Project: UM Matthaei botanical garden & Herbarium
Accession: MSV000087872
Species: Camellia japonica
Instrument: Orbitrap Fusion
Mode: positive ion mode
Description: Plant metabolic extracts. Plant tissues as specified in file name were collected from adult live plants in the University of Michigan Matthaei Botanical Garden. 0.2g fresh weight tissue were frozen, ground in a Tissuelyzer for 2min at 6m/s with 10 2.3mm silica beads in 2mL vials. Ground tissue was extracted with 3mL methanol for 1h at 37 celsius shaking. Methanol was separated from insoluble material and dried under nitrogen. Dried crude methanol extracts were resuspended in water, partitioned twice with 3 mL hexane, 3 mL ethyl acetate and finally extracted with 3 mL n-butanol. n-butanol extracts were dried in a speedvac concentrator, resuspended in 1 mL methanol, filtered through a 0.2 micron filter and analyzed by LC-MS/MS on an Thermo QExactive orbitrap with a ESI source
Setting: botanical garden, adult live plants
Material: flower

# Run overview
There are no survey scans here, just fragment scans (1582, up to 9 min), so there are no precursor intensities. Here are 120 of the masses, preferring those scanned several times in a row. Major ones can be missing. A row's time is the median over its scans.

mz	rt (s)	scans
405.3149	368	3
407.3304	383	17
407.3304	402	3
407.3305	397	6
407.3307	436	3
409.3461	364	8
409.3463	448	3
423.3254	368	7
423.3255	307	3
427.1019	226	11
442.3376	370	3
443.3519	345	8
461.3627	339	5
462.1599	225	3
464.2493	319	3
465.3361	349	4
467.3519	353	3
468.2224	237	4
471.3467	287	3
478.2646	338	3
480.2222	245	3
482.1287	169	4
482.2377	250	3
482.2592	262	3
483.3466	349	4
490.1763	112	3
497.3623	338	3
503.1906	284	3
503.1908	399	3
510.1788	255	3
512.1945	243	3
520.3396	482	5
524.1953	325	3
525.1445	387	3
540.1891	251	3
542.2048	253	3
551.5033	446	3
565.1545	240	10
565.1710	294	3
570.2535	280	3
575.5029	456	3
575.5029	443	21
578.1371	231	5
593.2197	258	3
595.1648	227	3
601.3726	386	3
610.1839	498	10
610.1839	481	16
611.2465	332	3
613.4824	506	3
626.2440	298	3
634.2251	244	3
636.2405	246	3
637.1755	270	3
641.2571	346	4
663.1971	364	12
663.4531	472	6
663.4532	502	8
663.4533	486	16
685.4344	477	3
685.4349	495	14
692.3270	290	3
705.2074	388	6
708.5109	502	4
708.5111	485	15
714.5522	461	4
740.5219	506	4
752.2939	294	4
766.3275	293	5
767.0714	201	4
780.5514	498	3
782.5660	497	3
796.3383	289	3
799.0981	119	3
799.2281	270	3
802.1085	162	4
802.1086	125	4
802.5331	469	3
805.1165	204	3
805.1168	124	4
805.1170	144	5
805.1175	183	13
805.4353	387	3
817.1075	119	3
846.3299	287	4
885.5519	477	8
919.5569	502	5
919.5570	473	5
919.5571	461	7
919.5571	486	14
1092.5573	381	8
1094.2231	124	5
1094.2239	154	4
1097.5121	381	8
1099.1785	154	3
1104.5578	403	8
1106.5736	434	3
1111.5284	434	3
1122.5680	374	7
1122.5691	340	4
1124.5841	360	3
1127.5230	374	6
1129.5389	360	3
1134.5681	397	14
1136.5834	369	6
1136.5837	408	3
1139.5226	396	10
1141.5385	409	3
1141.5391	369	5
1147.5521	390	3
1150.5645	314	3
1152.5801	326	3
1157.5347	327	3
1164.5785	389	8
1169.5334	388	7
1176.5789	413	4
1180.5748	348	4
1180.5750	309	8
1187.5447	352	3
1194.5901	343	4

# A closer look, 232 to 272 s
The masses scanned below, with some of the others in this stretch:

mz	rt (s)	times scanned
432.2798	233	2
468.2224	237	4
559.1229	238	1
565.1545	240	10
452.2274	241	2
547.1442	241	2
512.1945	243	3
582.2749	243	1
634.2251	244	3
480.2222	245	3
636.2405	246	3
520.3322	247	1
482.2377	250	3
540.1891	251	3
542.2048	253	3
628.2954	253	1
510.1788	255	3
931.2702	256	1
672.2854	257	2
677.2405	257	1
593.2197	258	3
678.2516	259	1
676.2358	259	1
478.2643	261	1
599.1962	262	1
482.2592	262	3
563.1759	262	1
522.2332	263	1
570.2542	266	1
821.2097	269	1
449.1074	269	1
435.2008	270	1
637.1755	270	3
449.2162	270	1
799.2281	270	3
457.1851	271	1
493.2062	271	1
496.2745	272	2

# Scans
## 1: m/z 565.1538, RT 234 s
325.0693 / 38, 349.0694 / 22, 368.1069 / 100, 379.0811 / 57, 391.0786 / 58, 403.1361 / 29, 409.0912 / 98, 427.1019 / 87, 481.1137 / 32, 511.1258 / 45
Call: Ion formula C26H29O14+; adduct and structure open.

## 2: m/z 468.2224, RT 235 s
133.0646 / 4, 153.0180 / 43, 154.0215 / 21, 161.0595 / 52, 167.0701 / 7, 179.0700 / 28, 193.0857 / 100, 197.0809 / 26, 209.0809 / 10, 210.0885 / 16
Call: C23H34NO9+; most likely C23H30O9 as [M+NH4]+. No structure assigned. Estimated probability 0.96.
Structure candidates for C23H30O9 [M+NH4]+, most likely first:
  COc1cc(C(OC)C(CO)Oc2c(OC)cc(C=CCO)cc2OC)cc(OC)c1O (in silico) (0.05)
  COc1cc(CC(O)C(CO)Oc2c(OC)cc(C=CCO)cc2OC)cc(OC)c1O (0.04)
  COCC=Cc1cc(OC)c(OC(CO)C(O)c2cc(OC)c(O)c(OC)c2)c(OC)c1 (in silico) (0.04)
  not listed (0.87)
Annotated peaks:
  133.0646 C9H9O+
  153.0180 C7H5O4+
  161.0595 C10H9O2+
  167.0701 C9H11O3+
  179.0700 C10H11O3+
  193.0857 C11H13O3+
  197.0809 C10H13O4+
  209.0809 C11H13O4+
  210.0885 C11H14O4+•

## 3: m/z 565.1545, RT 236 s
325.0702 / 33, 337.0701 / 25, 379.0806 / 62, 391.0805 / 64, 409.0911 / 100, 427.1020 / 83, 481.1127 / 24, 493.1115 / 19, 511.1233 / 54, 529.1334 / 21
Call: Isoschaftoside, C26H28O14, [M+H]+, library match (level 2). SMILES O=c1cc(-c2ccc(O)cc2)oc2c(C3OC(CO)C(O)C(O)C3O)c(O)c(C3OCC(O)C(O)C3O)c(O)c12 Could also be Schaftoside (O=c1cc(-c2ccc(O)cc2)oc2c(C3OCC(O)C(O)C3O)c(O)c(C3OC(CO)C(O)C(O)C3O)c(O)c12). Class: Phenylpropanoids and polyketides > Flavonoids.
Annotated peaks:
  325.0702 C18H13O6+
  337.0701 C19H13O6+
  427.1020 C22H19O9+
  481.1127 C25H21O10+
  493.1115 C26H21O10+
  511.1233 C26H23O11+ (3 H2O lost)
  529.1334 C26H25O12+ (2 H2O lost)

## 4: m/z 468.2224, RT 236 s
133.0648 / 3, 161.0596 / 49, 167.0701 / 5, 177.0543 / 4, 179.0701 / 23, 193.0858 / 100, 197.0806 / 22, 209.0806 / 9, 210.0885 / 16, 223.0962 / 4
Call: C23H34NO9+; most likely C23H30O9 as [M+NH4]+. No structure assigned. Estimated probability 0.97.
Structure candidates for C23H30O9 [M+NH4]+, most likely first:
  COc1cc(C(OC)C(CO)Oc2c(OC)cc(C=CCO)cc2OC)cc(OC)c1O (in silico) (0.05)
  COc1cc(CC(O)C(CO)Oc2c(OC)cc(C=CCO)cc2OC)cc(OC)c1O (0.04)
  COCC=Cc1cc(OC)c(OC(CO)C(O)c2cc(OC)c(O)c(OC)c2)c(OC)c1 (in silico) (0.04)
  not listed (0.87)
Annotated peaks:
  161.0596 C10H9O2+
  167.0701 C9H11O3+
  179.0701 C10H11O3+
  193.0858 C11H13O3+
  197.0806 C10H13O4+
  209.0806 C11H13O4+
  210.0885 C11H14O4+•
  223.0962 C12H15O4+

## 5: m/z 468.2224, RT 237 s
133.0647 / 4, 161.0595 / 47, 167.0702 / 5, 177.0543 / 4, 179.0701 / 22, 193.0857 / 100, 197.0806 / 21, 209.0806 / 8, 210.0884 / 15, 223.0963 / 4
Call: C23H34NO9+; most likely C23H30O9 as [M+NH4]+. No structure assigned. Estimated probability 0.97.
Structure candidates for C23H30O9 [M+NH4]+, most likely first:
  COc1cc(C(OC)C(CO)Oc2c(OC)cc(C=CCO)cc2OC)cc(OC)c1O (in silico) (0.05)
  COc1cc(CC(O)C(CO)Oc2c(OC)cc(C=CCO)cc2OC)cc(OC)c1O (0.04)
  COCC=Cc1cc(OC)c(OC(CO)C(O)c2cc(OC)c(O)c(OC)c2)c(OC)c1 (in silico) (0.04)
  not listed (0.87)
Annotated peaks:
  161.0595 C10H9O2+
  167.0702 C9H11O3+
  179.0701 C10H11O3+
  193.0857 C11H13O3+
  197.0806 C10H13O4+
  209.0806 C11H13O4+
  210.0884 C11H14O4+•
  223.0963 C12H15O4+

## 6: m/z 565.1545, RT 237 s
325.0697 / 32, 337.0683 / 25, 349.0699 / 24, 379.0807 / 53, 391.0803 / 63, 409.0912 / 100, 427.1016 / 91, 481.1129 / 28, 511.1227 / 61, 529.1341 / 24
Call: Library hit: Isoschaftoside; C26H28O14; [M+H]+; O=c1cc(-c2ccc(O)cc2)oc2c(C3OC(CO)C(O)C(O)C3O)c(O)c(C3OCC(O)C(O)C3O)c(O)c12. The spectrum does not separate it from Schaftoside (O=c1cc(-c2ccc(O)cc2)oc2c(C3OCC(O)C(O)C3O)c(O)c(C3OC(CO)C(O)C(O)C3O)c(O)c12). (Phenylpropanoids and polyketides > Flavonoids).
Annotated peaks:
  325.0697 C18H13O6+
  427.1016 C22H19O9+
  481.1129 C25H21O10+
  511.1227 C26H23O11+ (3 H2O lost)
  529.1341 C26H25O12+ (2 H2O lost)

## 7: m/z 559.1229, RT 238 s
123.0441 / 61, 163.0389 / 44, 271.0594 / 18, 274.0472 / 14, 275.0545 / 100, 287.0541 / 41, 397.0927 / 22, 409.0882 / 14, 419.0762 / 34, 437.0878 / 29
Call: Ion formula C30H23O11+; adduct and structure open. Estimated probability 0.96.
Structure candidates for C30H22O11 [M+H]+, most likely first:
  OC1=Cc2c(O)cc3c(c2OC1c1ccc(O)c(O)c1)C1(CO3)c2c(O)cc(O)cc2OC1c1ccc(O)c(O)c1 (0.08)
  O=C1Cc2c(O)cc3c(c2OC1c1ccc(O)c(O)c1)C1c2c(O)cc(O)cc2OC(c2ccc(O)cc2)(O3)C1O (in silico) (0.04)
  not listed (0.88)
Annotated peaks:
  123.0441 C7H7O2+
  163.0389 C9H7O3+
  271.0594 C15H11O5+
  274.0472 C14H10O6+•
  275.0545 C14H11O6+
  287.0541 C15H11O6+
  397.0927 C21H17O8+
  419.0762 C23H15O8+
  437.0878 C23H17O9+

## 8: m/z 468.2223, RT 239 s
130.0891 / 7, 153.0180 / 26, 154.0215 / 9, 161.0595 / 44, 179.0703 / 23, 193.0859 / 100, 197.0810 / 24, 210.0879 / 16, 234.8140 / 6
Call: C23H34NO9+; most likely C23H30O9 as [M+NH4]+. No structure assigned. Estimated probability 0.95.
Structure candidates for C23H30O9 [M+NH4]+, most likely first:
  COc1cc(C(OC)C(CO)Oc2c(OC)cc(C=CCO)cc2OC)cc(OC)c1O (in silico) (0.05)
  COc1cc(CC(O)C(CO)Oc2c(OC)cc(C=CCO)cc2OC)cc(OC)c1O (0.04)
  COCC=Cc1cc(OC)c(OC(CO)C(O)c2cc(OC)c(O)c(OC)c2)c(OC)c1 (in silico) (0.04)
  not listed (0.87)
Annotated peaks:
  153.0180 C7H5O4+
  161.0595 C10H9O2+
  179.0703 C10H11O3+
  193.0859 C11H13O3+
  197.0810 C10H13O4+
  210.0879 C11H14O4+•

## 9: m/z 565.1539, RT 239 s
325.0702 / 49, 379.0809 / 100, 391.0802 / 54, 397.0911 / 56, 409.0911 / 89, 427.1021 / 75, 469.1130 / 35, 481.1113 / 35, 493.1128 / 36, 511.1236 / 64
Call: Ion formula C26H29O14+; adduct and structure open. Estimated probability 1.00. Class: Flavonoids.
Annotated peaks:
  325.0702 C18H13O6+
  397.0911 C21H17O8+
  427.1021 C22H19O9+
  469.1130 C24H21O10+
  493.1128 C26H21O10+
  511.1236 C26H23O11+ (3 H2O lost)

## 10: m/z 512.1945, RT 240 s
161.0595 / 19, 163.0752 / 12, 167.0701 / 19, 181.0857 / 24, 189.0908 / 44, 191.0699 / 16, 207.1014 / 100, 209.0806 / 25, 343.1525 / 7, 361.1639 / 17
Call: Best ion formula, uncertain: C24H34NO9S+. Estimated probability 0.79.
Annotated peaks:
  161.0595 C10H9O2+
  163.0752 C10H11O2+
  167.0701 C9H11O3+
  181.0857 C10H13O3+
  189.0908 C12H13O2+
  191.0699 C11H11O3+
  207.1014 C12H15O3+
  209.0806 C11H13O4+
  361.1639 C20H25O6+

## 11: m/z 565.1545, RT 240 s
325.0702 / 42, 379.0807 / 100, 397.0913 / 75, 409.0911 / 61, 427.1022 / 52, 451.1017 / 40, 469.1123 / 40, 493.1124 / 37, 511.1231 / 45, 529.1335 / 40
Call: Ion formula C26H29O14+; adduct and structure open. Estimated probability 1.00. Class: Flavonoids.
Annotated peaks:
  325.0702 C18H13O6+
  397.0913 C21H17O8+
  427.1022 C22H19O9+
  451.1017 C24H19O9+
  469.1123 C24H21O10+
  493.1124 C26H21O10+
  511.1231 C26H23O11+ (3 H2O lost)
  529.1335 C26H25O12+ (2 H2O lost)

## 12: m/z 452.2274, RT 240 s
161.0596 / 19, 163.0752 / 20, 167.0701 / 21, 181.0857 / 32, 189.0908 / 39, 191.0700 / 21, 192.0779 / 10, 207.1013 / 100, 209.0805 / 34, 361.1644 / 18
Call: C23H34NO8+; most likely C23H30O8 as [M+NH4]+. No structure assigned. Estimated probability 0.74.
Annotated peaks:
  161.0596 C10H9O2+
  163.0752 C10H11O2+
  167.0701 C9H11O3+
  181.0857 C10H13O3+
  189.0908 C12H13O2+
  191.0700 C11H11O3+
  192.0779 C11H12O3+•
  207.1013 C12H15O3+
  209.0805 C11H13O4+
  361.1644 C20H25O6+ (C3H9NO2 lost)

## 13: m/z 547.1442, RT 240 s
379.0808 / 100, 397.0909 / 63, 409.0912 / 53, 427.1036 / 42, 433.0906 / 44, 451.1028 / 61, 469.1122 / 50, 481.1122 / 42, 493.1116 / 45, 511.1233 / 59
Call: Elutes with scan 3, and the two masses fit one molecule, C26H28O14, as [M+H]+ there and [M+H-H2O]+ here. Likely Isoschaftoside, O=c1cc(-c2ccc(O)cc2)oc2c(C3OC(CO)C(O)C(O)C3O)c(O)c(C3OCC(O)C(O)C3O)c(O)c12 or a close isomer (C26H28O14, [M+H-H2O]+). Estimated probability 0.85. Class: Flavonoids.
Annotated peaks:
  379.0808 C21H15O7+
  397.0909 C21H17O8+
  409.0912 C22H17O8+
  427.1036 C22H19O9+
  433.0906 C24H17O8+
  451.1028 C24H19O9+
  469.1122 C24H21O10+ (C2H6O3 lost)
  481.1122 C25H21O10+
  493.1116 C26H21O10+ (3 H2O lost)
  511.1233 C26H23O11+ (2 H2O lost)

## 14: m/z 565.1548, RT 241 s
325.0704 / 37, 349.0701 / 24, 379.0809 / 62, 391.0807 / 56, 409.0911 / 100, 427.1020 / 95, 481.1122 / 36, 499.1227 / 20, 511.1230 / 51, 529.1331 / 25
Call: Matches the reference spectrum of Isoschaftoside. Formula C26H28O14, ion [M+H]+, structure O=c1cc(-c2ccc(O)cc2)oc2c(C3OC(CO)C(O)C(O)C3O)c(O)c(C3OCC(O)C(O)C3O)c(O)c12. Ambiguous: Schaftoside (O=c1cc(-c2ccc(O)cc2)oc2c(C3OCC(O)C(O)C3O)c(O)c(C3OC(CO)C(O)C(O)C3O)c(O)c12) fits too. (Flavonoids).
Annotated peaks:
  325.0704 C18H13O6+
  427.1020 C22H19O9+
  481.1122 C25H21O10+
  499.1227 C25H23O11+
  511.1230 C26H23O11+ (3 H2O lost)
  529.1331 C26H25O12+ (2 H2O lost)

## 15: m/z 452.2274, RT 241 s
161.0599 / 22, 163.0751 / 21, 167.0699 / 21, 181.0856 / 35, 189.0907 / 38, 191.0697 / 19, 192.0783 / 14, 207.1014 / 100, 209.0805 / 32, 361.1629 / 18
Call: C23H34NO8+; most likely C23H30O8 as [M+NH4]+. No structure assigned. Estimated probability 0.74.
Annotated peaks:
  161.0599 C10H9O2+
  163.0751 C10H11O2+
  167.0699 C9H11O3+
  181.0856 C10H13O3+
  189.0907 C12H13O2+
  191.0697 C11H11O3+
  192.0783 C11H12O3+•
  207.1014 C12H15O3+
  209.0805 C11H13O4+

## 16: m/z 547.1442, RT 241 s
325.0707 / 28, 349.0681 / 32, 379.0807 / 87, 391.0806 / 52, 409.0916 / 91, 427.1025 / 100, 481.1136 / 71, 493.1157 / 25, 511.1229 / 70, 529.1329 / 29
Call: Elutes with scan 3, and together they fit one molecule, C26H28O14, as [M+H]+ there and [M+H-H2O]+ here. That would make the ion C26H27O13+.
Annotated peaks:
  325.0707 C18H13O6+
  379.0807 C21H15O7+
  409.0916 C22H17O8+
  427.1025 C22H19O9+
  481.1136 C25H21O10+
  511.1229 C26H23O11+ (2 H2O lost)
  529.1329 C26H25O12+ (H2O lost)

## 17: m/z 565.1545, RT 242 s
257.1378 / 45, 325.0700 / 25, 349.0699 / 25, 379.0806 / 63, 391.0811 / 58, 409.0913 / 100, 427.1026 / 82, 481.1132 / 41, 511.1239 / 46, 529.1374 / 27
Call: Level 2: Isoschaftoside | C26H28O14 | [M+H]+ | O=c1cc(-c2ccc(O)cc2)oc2c(C3OC(CO)C(O)C(O)C3O)c(O)c(C3OCC(O)C(O)C3O)c(O)c12 The spectrum does not separate it from Schaftoside (O=c1cc(-c2ccc(O)cc2)oc2c(C3OCC(O)C(O)C3O)c(O)c(C3OC(CO)C(O)C(O)C3O)c(O)c12). Compound class: Phenylpropanoids and polyketides / Flavonoids.
Annotated peaks:
  325.0700 C18H13O6+
  427.1026 C22H19O9+
  481.1132 C25H21O10+
  511.1239 C26H23O11+ (3 H2O lost)

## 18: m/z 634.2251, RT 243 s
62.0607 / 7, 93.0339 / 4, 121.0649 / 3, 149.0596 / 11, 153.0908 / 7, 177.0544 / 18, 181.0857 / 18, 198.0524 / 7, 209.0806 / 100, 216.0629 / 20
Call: Candidate ion formulas, none certain: C32H37NNaO11+, score 0.21. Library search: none.

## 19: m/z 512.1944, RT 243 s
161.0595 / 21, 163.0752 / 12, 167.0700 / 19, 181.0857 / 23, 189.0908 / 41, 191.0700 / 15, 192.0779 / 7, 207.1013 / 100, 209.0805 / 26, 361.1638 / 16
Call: Best ion formula, uncertain: C24H34NO9S+. Estimated probability 0.79.
Annotated peaks:
  161.0595 C10H9O2+
  163.0752 C10H11O2+
  167.0700 C9H11O3+
  181.0857 C10H13O3+
  189.0908 C12H13O2+
  191.0700 C11H11O3+
  207.1013 C12H15O3+
  209.0805 C11H13O4+
  361.1638 C20H25O6+

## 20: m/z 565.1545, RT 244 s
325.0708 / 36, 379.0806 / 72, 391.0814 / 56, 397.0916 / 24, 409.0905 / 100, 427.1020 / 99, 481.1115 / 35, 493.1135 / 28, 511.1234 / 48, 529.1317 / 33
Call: Level 2: Isoschaftoside | C26H28O14 | [M+H]+ | O=c1cc(-c2ccc(O)cc2)oc2c(C3OC(CO)C(O)C(O)C3O)c(O)c(C3OCC(O)C(O)C3O)c(O)c12 The isomer Schaftoside (O=c1cc(-c2ccc(O)cc2)oc2c(C3OCC(O)C(O)C3O)c(O)c(C3OC(CO)C(O)C(O)C3O)c(O)c12) fits about as well. Belongs to Flavonoids.
Annotated peaks:
  325.0708 C18H13O6+
  397.0916 C21H17O8+
  427.1020 C22H19O9+
  481.1115 C25H21O10+
  493.1135 C26H21O10+
  511.1234 C26H23O11+ (3 H2O lost)

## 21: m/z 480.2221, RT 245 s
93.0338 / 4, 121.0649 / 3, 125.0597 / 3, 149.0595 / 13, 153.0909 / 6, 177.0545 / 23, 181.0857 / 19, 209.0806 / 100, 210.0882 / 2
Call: C24H34NO9+; most likely C24H30O9 as [M+NH4]+. No structure assigned. Estimated probability 0.97.
Annotated peaks:
  93.0338 C6H5O+
  149.0595 C9H9O2+
  153.0909 C9H13O2+
  177.0545 C10H9O3+
  181.0857 C10H13O3+
  209.0806 C11H13O4+

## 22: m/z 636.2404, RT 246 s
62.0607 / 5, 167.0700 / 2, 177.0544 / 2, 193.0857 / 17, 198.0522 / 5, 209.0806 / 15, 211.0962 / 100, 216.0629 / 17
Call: Best ion formula, uncertain: C32H39NNaO11+. Another ion of the same compound would help confirm this. Estimated probability 0.59.
Annotated peaks:
  62.0607 C2H8NO+
  193.0857 C11H13O3+
  198.0522 C10H9NNaO2+
  209.0806 C11H13O4+
  211.0962 C11H15O4+
  216.0629 C10H11NNaO3+

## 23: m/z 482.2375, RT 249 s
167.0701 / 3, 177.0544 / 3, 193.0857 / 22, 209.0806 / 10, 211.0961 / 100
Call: C24H36NO9+; most likely C24H32O9 as [M+NH4]+. No structure assigned. Estimated probability 0.97.
Annotated peaks:
  193.0857 C11H13O3+
  209.0806 C11H13O4+
  211.0961 C11H15O4+

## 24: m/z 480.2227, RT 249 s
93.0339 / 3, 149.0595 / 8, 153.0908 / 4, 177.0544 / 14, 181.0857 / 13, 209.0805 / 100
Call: C24H34NO9+; most likely C24H30O9 as [M+NH4]+. No structure assigned. Estimated probability 0.96.
Annotated peaks:
  149.0595 C9H9O2+
  153.0908 C9H13O2+
  177.0544 C10H9O3+
  181.0857 C10H13O3+
  209.0805 C11H13O4+

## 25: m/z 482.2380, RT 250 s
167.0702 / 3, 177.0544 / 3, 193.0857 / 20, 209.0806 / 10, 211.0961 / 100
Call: C24H36NO9+; most likely C24H32O9 as [M+NH4]+. No structure assigned. Estimated probability 0.99.
Annotated peaks:
  193.0857 C11H13O3+
  209.0806 C11H13O4+
  211.0961 C11H15O4+

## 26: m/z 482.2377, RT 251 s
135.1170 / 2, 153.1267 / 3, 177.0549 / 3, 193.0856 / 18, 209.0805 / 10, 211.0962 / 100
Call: C24H36NO9+; most likely C24H32O9 as [M+NH4]+. No structure assigned. Estimated probability 0.99.
Annotated peaks:
  193.0856 C11H13O3+
  209.0805 C11H13O4+
  211.0962 C11H15O4+

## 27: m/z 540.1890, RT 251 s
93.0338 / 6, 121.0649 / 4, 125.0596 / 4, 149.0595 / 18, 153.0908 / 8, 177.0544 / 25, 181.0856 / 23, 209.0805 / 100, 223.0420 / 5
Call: Small ions: 93.0338 C6H5O+. Candidate ion formulas, none certain: C19H35NNaO15+, score 0.43; C25H34NO10S+, score 0.32. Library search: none.

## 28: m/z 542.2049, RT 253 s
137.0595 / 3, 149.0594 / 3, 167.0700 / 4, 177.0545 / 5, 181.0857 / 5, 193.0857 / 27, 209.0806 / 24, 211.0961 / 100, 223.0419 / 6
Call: Best ion formula, uncertain: C25H36NO10S+. Estimated probability 0.83.
Annotated peaks:
  177.0545 C10H9O3+
  181.0857 C10H13O3+
  193.0857 C11H13O3+
  209.0806 C11H13O4+
  211.0961 C11H15O4+
  223.0419 C11H11O3S+

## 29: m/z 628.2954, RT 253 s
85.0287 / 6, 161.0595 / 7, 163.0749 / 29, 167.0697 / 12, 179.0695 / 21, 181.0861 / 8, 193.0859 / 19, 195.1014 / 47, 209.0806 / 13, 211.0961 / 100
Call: Best ion formula, uncertain: C30H46NO13+. A better scan would help confirm this. Estimated probability 0.79.
Annotated peaks:
  85.0287 C4H5O2+
  161.0595 C10H9O2+
  163.0749 C10H11O2+
  167.0697 C9H11O3+
  179.0695 C10H11O3+
  181.0861 C10H13O3+
  193.0859 C11H13O3+
  195.1014 C11H15O3+
  209.0806 C11H13O4+
  211.0961 C11H15O4+

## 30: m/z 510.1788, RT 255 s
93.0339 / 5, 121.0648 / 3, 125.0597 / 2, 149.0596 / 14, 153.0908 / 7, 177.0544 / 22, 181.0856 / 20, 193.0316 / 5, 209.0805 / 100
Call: Best ion formula, uncertain: C24H32NO9S+. A better scan would help confirm this. Estimated probability 0.77.
Annotated peaks:
  93.0339 C6H5O+
  149.0596 C9H9O2+
  153.0908 C9H13O2+
  177.0544 C10H9O3+
  181.0856 C10H13O3+
  193.0316 C10H9O2S+
  209.0805 C11H13O4+

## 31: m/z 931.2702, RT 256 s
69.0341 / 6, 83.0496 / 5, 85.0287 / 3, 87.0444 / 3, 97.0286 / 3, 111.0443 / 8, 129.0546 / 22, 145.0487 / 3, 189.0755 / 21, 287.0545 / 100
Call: Ion formula C40H51O25+; adduct and structure open. Estimated probability 1.00. Class: Flavonoids.
Annotated peaks:
  69.0341 C4H5O+
  83.0496 C5H7O+
  111.0443 C6H7O2+
  129.0546 C6H9O3+
  189.0755 C8H13O5+
  287.0545 C15H11O6+

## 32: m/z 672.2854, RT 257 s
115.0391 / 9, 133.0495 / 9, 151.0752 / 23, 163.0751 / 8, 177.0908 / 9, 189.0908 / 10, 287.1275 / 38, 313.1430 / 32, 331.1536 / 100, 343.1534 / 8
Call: Tentatively COc1cc(C2Oc3c(OC)cc(CCCO)cc3C2COC2OC(COC3OCC(O)(CO)C3O)C(O)C(O)C2O)ccc1O or a related isomer (C31H42O15, [M+NH4]+). Estimated probability 0.52. Class: 2-arylbenzofuran flavonoids.
Structure candidates for C31H42O15 [M+NH4]+, most likely first:
  COc1cc(C2Oc3c(OC)cc(CCCO)cc3C2COC2OC(COC3OCC(O)(CO)C3O)C(O)C(O)C2O)ccc1O (0.14)
  COc1cc(C2Oc3c(OC)cc(CCCO)cc3C2CO)ccc1OC1OC(COC2OCC(O)(CO)C2O)C(O)C(O)C1O (0.04)
  not listed (0.82)
Annotated peaks:
  115.0391 C5H7O3+
  133.0495 C5H9O4+
  151.0752 C9H11O2+
  163.0751 C10H11O2+
  177.0908 C11H13O2+
  189.0908 C12H13O2+
  287.1275 C17H19O4+
  313.1430 C19H21O4+
  331.1536 C19H23O5+
  343.1534 C20H23O5+

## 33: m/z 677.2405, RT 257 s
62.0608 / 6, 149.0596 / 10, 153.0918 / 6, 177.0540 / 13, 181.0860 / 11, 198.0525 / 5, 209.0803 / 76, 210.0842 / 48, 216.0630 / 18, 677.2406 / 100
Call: Comes out with scan 32, and together they fit one molecule, C31H42O15, as [M+NH4]+ there and [M+Na]+ here. Tentatively COc1cc(C2Oc3c(OC)cc(CCCO)cc3C2COC2OC(COC3OCC(O)(CO)C3O)C(O)C(O)C2O)ccc1O or a related isomer (C31H42O15, [M+Na]+). Estimated probability 0.52. Class: 2-arylbenzofuran flavonoids. Another ion of the same compound would help confirm this.
Annotated peaks:
  149.0596 C9H9O2+
  153.0918 C9H13O2+
  177.0540 C10H9O3+
  181.0860 C10H13O3+
  209.0803 C11H13O4+
  216.0630 C9H12O6+•
  677.2406 precursor

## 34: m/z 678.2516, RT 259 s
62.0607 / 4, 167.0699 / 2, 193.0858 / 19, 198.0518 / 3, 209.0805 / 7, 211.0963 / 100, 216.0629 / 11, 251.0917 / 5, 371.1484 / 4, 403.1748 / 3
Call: Candidate ion formulas, none certain: C29H45NO15P+, score 0.35; C34H41NNaO12+, score 0.19. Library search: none.

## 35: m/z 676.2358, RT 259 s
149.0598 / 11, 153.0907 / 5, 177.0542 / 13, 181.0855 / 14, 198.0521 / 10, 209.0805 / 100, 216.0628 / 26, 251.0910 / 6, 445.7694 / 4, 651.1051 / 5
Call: Best ion formula, uncertain: C34H39NNaO12+. Another ion of the same compound would help confirm this. Estimated probability 0.57.
Annotated peaks:
  149.0598 C9H9O2+
  153.0907 C9H13O2+
  177.0542 C10H9O3+
  181.0855 C10H13O3+
  198.0521 C10H9NNaO2+
  209.0805 C11H13O4+
  216.0628 C10H11NNaO3+
  251.0910 C13H15O5+

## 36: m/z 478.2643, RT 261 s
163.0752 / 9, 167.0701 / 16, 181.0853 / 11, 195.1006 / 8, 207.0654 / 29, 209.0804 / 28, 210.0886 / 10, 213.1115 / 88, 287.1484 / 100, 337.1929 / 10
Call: Best ion formula, uncertain: C22H40NO10+. Another ion of the same compound would help confirm this. Estimated probability 0.73.
Annotated peaks:
  163.0752 C10H11O2+
  167.0701 C9H11O3+
  181.0853 C10H13O3+
  207.0654 C11H11O4+
  209.0804 C11H13O4+
  213.1115 C11H17O4+
  287.1484 C14H23O6+

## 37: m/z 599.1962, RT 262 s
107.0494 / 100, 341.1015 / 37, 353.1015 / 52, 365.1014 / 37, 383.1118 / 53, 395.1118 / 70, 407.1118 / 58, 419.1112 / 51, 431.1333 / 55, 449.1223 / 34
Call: Tentatively Phloretin + C-Hex, C-Hex, O=C(CCc1ccc(O)cc1)c1c(O)c(C2OC(CO)C(O)C(O)C2O)c(O)c(C2OC(CO)C(O)C(O)C2O)c1O (C27H34O15, [M+H]+). Estimated probability 0.52. Class: Linear 1,3-diarylpropanoids.
Structure candidates for C27H34O15 [M+H]+, most likely first:
  Phloretin + C-Hex, C-Hex, O=C(CCc1ccc(O)cc1)c1c(O)c(C2OC(CO)C(O)C(O)C2O)c(O)c(C2OC(CO)C(O)C(O)C2O)c1O (0.52)
  O=C(CCc1cc(C2OC(CO)C(O)C(O)C2O)c(O)c(C2OC(CO)C(O)C(O)C2O)c1)c1c(O)cc(O)cc1O (0.03)
  not listed (0.45)
Annotated peaks:
  107.0494 C7H7O+
  341.1015 C19H17O6+
  419.1112 C24H19O7+
  431.1333 C22H23O9+
  449.1223 C25H21O8+

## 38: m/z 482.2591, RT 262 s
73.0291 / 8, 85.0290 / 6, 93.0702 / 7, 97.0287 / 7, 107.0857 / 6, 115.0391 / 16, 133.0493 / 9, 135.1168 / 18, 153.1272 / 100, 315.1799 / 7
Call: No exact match. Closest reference: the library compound, CC(O)C=CC1C(C)CC(OC2OC(COC3OCC(O)(CO)C3O)C(O)C(O)C2O)CC1(C)C ([M+NH4]+ 524.3065), shifted by -42.0470 (-C3H6). Formula C21H36O11, [M+NH4]+. The link is tentative.
Annotated peaks:
  85.0290 C4H5O2+
  93.0702 C7H9+
  97.0287 C5H5O2+
  107.0857 C8H11+
  115.0391 C5H7O3+
  133.0493 C5H9O4+
  135.1168 C10H15+
  153.1272 C10H17O+
  315.1799 C16H27O6+

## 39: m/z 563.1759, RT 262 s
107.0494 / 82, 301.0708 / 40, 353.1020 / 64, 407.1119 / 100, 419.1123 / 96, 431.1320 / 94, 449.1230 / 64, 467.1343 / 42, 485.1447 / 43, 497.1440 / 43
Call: Elutes with scan 37, and together they fit one molecule, C27H34O15, as [M+H]+ there and [M+H-2H2O]+ here. That would make the ion C27H31O13+.
Annotated peaks:
  107.0494 C7H7O+
  301.0708 C16H13O6+
  353.1020 C20H17O6+
  419.1123 C24H19O7+
  449.1230 C25H21O8+
  467.1343 C25H23O9+
  485.1447 C25H25O10+ (C2H6O3 lost)
  497.1440 C26H25O10+

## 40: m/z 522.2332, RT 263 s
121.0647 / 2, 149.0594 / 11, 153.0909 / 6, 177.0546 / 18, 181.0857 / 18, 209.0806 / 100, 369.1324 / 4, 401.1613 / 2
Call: C26H36NO10+; most likely C26H32O10 as [M+NH4]+. No structure assigned. Estimated probability 0.96.
Annotated peaks:
  149.0594 C9H9O2+
  153.0909 C9H13O2+
  177.0546 C10H9O3+
  181.0857 C10H13O3+
  209.0806 C11H13O4+

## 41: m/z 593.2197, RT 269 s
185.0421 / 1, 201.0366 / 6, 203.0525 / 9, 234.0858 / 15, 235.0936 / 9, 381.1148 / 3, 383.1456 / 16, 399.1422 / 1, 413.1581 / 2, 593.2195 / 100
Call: Tentatively Rourinoside, COc1cc(C(OC2OC(CO)C(O)C(O)C2O)C(CO)Oc2c(OC)cc(CCCO)cc2OC)ccc1O or a related isomer (C27H38O13, [M+Na]+). Estimated probability 0.52. Class: Lignan glycosides.
Structure candidates for C27H38O13 [M+Na]+, most likely first:
  Rourinoside, COc1cc(C(OC2OC(CO)C(O)C(O)C2O)C(CO)Oc2c(OC)cc(CCCO)cc2OC)ccc1O (0.42)
  not listed (0.58)
Annotated peaks:
  185.0421 C6H10NaO5+
  201.0366 C6H10NaO6+
  203.0525 C6H12NaO6+
  234.0858 C11H15NaO4+•
  235.0936 C11H16NaO4+
  381.1148 C16H22NaO9+
  383.1456 C20H24NaO6+
  399.1422 C20H24NaO7+
  413.1581 C21H26NaO7+
  593.2195 precursor

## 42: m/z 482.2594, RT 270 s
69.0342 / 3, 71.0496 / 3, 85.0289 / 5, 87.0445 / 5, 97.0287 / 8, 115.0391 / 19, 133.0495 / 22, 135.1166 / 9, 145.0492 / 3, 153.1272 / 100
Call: C21H40NO11+; most likely C21H36O11 as [M+NH4]+. No structure assigned. Estimated probability 0.98.
Structure candidates for C21H36O11 [M+NH4]+, most likely first:
  C=CC1(C)CCC(C(C)(C)OC2OC(COC3OCC(O)(CO)C3O)C(O)C(O)C2O)O1 (0.13)
  CC1(C)C2CCC(O)(COC3OC(COC4OCC(O)(CO)C4O)C(O)C(O)C3O)C1C2 (0.04)
  CC1(C)OC2(C)CCC1CC2OC1OC(COC2OCC(O)(CO)C2O)C(O)C(O)C1O (0.04)
  Linalool oxide D 3-[apiosyl-(1->6)-glucoside], C=CC1(C)CCC(OC2OC(COC3OCC(O)(CO)C3O)C(O)C(O)C2O)C(C)(C)O1 (0.04)
  not listed (0.75)
Annotated peaks:
  85.0289 C4H5O2+
  87.0445 C4H7O2+
  97.0287 C5H5O2+
  115.0391 C5H7O3+
  133.0495 C5H9O4+
  135.1166 C10H15+
  153.1272 C10H17O+

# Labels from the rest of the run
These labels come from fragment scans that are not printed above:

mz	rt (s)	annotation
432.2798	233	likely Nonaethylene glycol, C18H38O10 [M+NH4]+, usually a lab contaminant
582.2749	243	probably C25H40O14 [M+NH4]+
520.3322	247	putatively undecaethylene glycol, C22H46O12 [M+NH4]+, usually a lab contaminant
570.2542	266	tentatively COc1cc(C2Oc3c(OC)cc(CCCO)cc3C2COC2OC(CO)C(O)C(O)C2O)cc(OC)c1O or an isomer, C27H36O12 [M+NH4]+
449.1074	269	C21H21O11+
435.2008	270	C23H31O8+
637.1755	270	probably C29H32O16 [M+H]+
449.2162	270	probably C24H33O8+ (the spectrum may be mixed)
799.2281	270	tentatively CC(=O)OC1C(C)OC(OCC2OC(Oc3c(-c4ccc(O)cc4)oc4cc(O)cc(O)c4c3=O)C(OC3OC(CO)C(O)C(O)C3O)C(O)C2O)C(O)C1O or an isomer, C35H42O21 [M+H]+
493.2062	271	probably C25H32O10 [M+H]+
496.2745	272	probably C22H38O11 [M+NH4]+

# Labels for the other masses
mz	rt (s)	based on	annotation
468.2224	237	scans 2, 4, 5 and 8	probably C23H30O9 [M+NH4]+
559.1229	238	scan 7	C30H23O11+
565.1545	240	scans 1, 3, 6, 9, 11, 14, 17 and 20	putatively Isoschaftoside or an isomer, C26H28O14 [M+H]+
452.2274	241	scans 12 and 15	probably C23H30O8 [M+NH4]+
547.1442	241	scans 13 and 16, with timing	probably [M+H-H2O]+ of the molecule that gives 565.1545 (putatively Isoschaftoside or an isomer)
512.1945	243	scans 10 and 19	tentatively C24H34NO9S+
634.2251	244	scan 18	unknown
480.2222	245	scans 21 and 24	probably C24H30O9 [M+NH4]+
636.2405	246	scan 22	tentatively C32H39NNaO11+
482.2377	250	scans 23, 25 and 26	probably C24H32O9 [M+NH4]+
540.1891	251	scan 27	unknown
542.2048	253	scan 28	tentatively C25H36NO10S+
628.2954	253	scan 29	tentatively C30H46NO13+
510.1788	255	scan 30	tentatively C24H32NO9S+
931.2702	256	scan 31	C40H51O25+
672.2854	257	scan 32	tentatively COc1cc(C2Oc3c(OC)cc(CCCO)cc3C2COC2OC(COC3OCC(O)(CO)C3O)C(O)C(O)C2O)ccc1O or an isomer, C31H42O15 [M+NH4]+
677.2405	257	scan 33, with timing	probably [M+Na]+ of the molecule that gives 672.2854 (C31H42O15)
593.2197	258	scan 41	tentatively Rourinoside or an isomer, C27H38O13 [M+Na]+
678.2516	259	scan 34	unknown
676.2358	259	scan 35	tentatively C34H39NNaO12+
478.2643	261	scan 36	tentatively C22H40NO10+
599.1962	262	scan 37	tentatively Phloretin + C-Hex, C-Hex, C27H34O15 [M+H]+
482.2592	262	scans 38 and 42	probably C21H36O11 [M+NH4]+
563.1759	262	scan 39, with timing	probably [M+H-2H2O]+ of the molecule that gives 599.1962 (tentatively Phloretin + C-Hex, C-Hex)
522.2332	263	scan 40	probably C26H32O10 [M+NH4]+
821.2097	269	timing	probably [M+Na]+ of the molecule that gives 799.2281 (C35H42O21)
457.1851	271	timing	probably [M+H-2H2O]+ of the molecule that gives 493.2062 (C25H32O10)

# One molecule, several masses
- At 240 s, 2 masses probably come from one molecule, putatively Isoschaftoside or an isomer (C26H28O14): 565.1545 [M+H]+ and 547.1442 [M+H-H2O]+.
- At 257 s, 2 masses probably come from one molecule, tentatively COc1cc(C2Oc3c(OC)cc(CCCO)cc3C2COC2OC(COC3OCC(O)(CO)C3O)C(O)C(O)C2O)ccc1O or an isomer (C31H42O15): 672.2854 [M+NH4]+ and 677.2405 [M+Na]+.
- At 262 s, 2 masses probably come from one molecule, tentatively Phloretin + C-Hex, C-Hex (C27H34O15): 599.1962 [M+H]+ and 563.1759 [M+H-2H2O]+.
- At 270 s, 2 masses probably come from one molecule, tentatively CC(=O)OC1C(C)OC(OCC2OC(Oc3c(-c4ccc(O)cc4)oc4cc(O)cc(O)c4c3=O)C(OC3OC(CO)C(O)C(O)C3O)C(O)C2O)C(O)C1O or an isomer (C35H42O21): 799.2281 [M+H]+ and 821.2097 [M+Na]+.
- At 271 s, 2 masses probably come from one molecule, C25H32O10: 493.2062 [M+H]+ and 457.1851 [M+H-2H2O]+.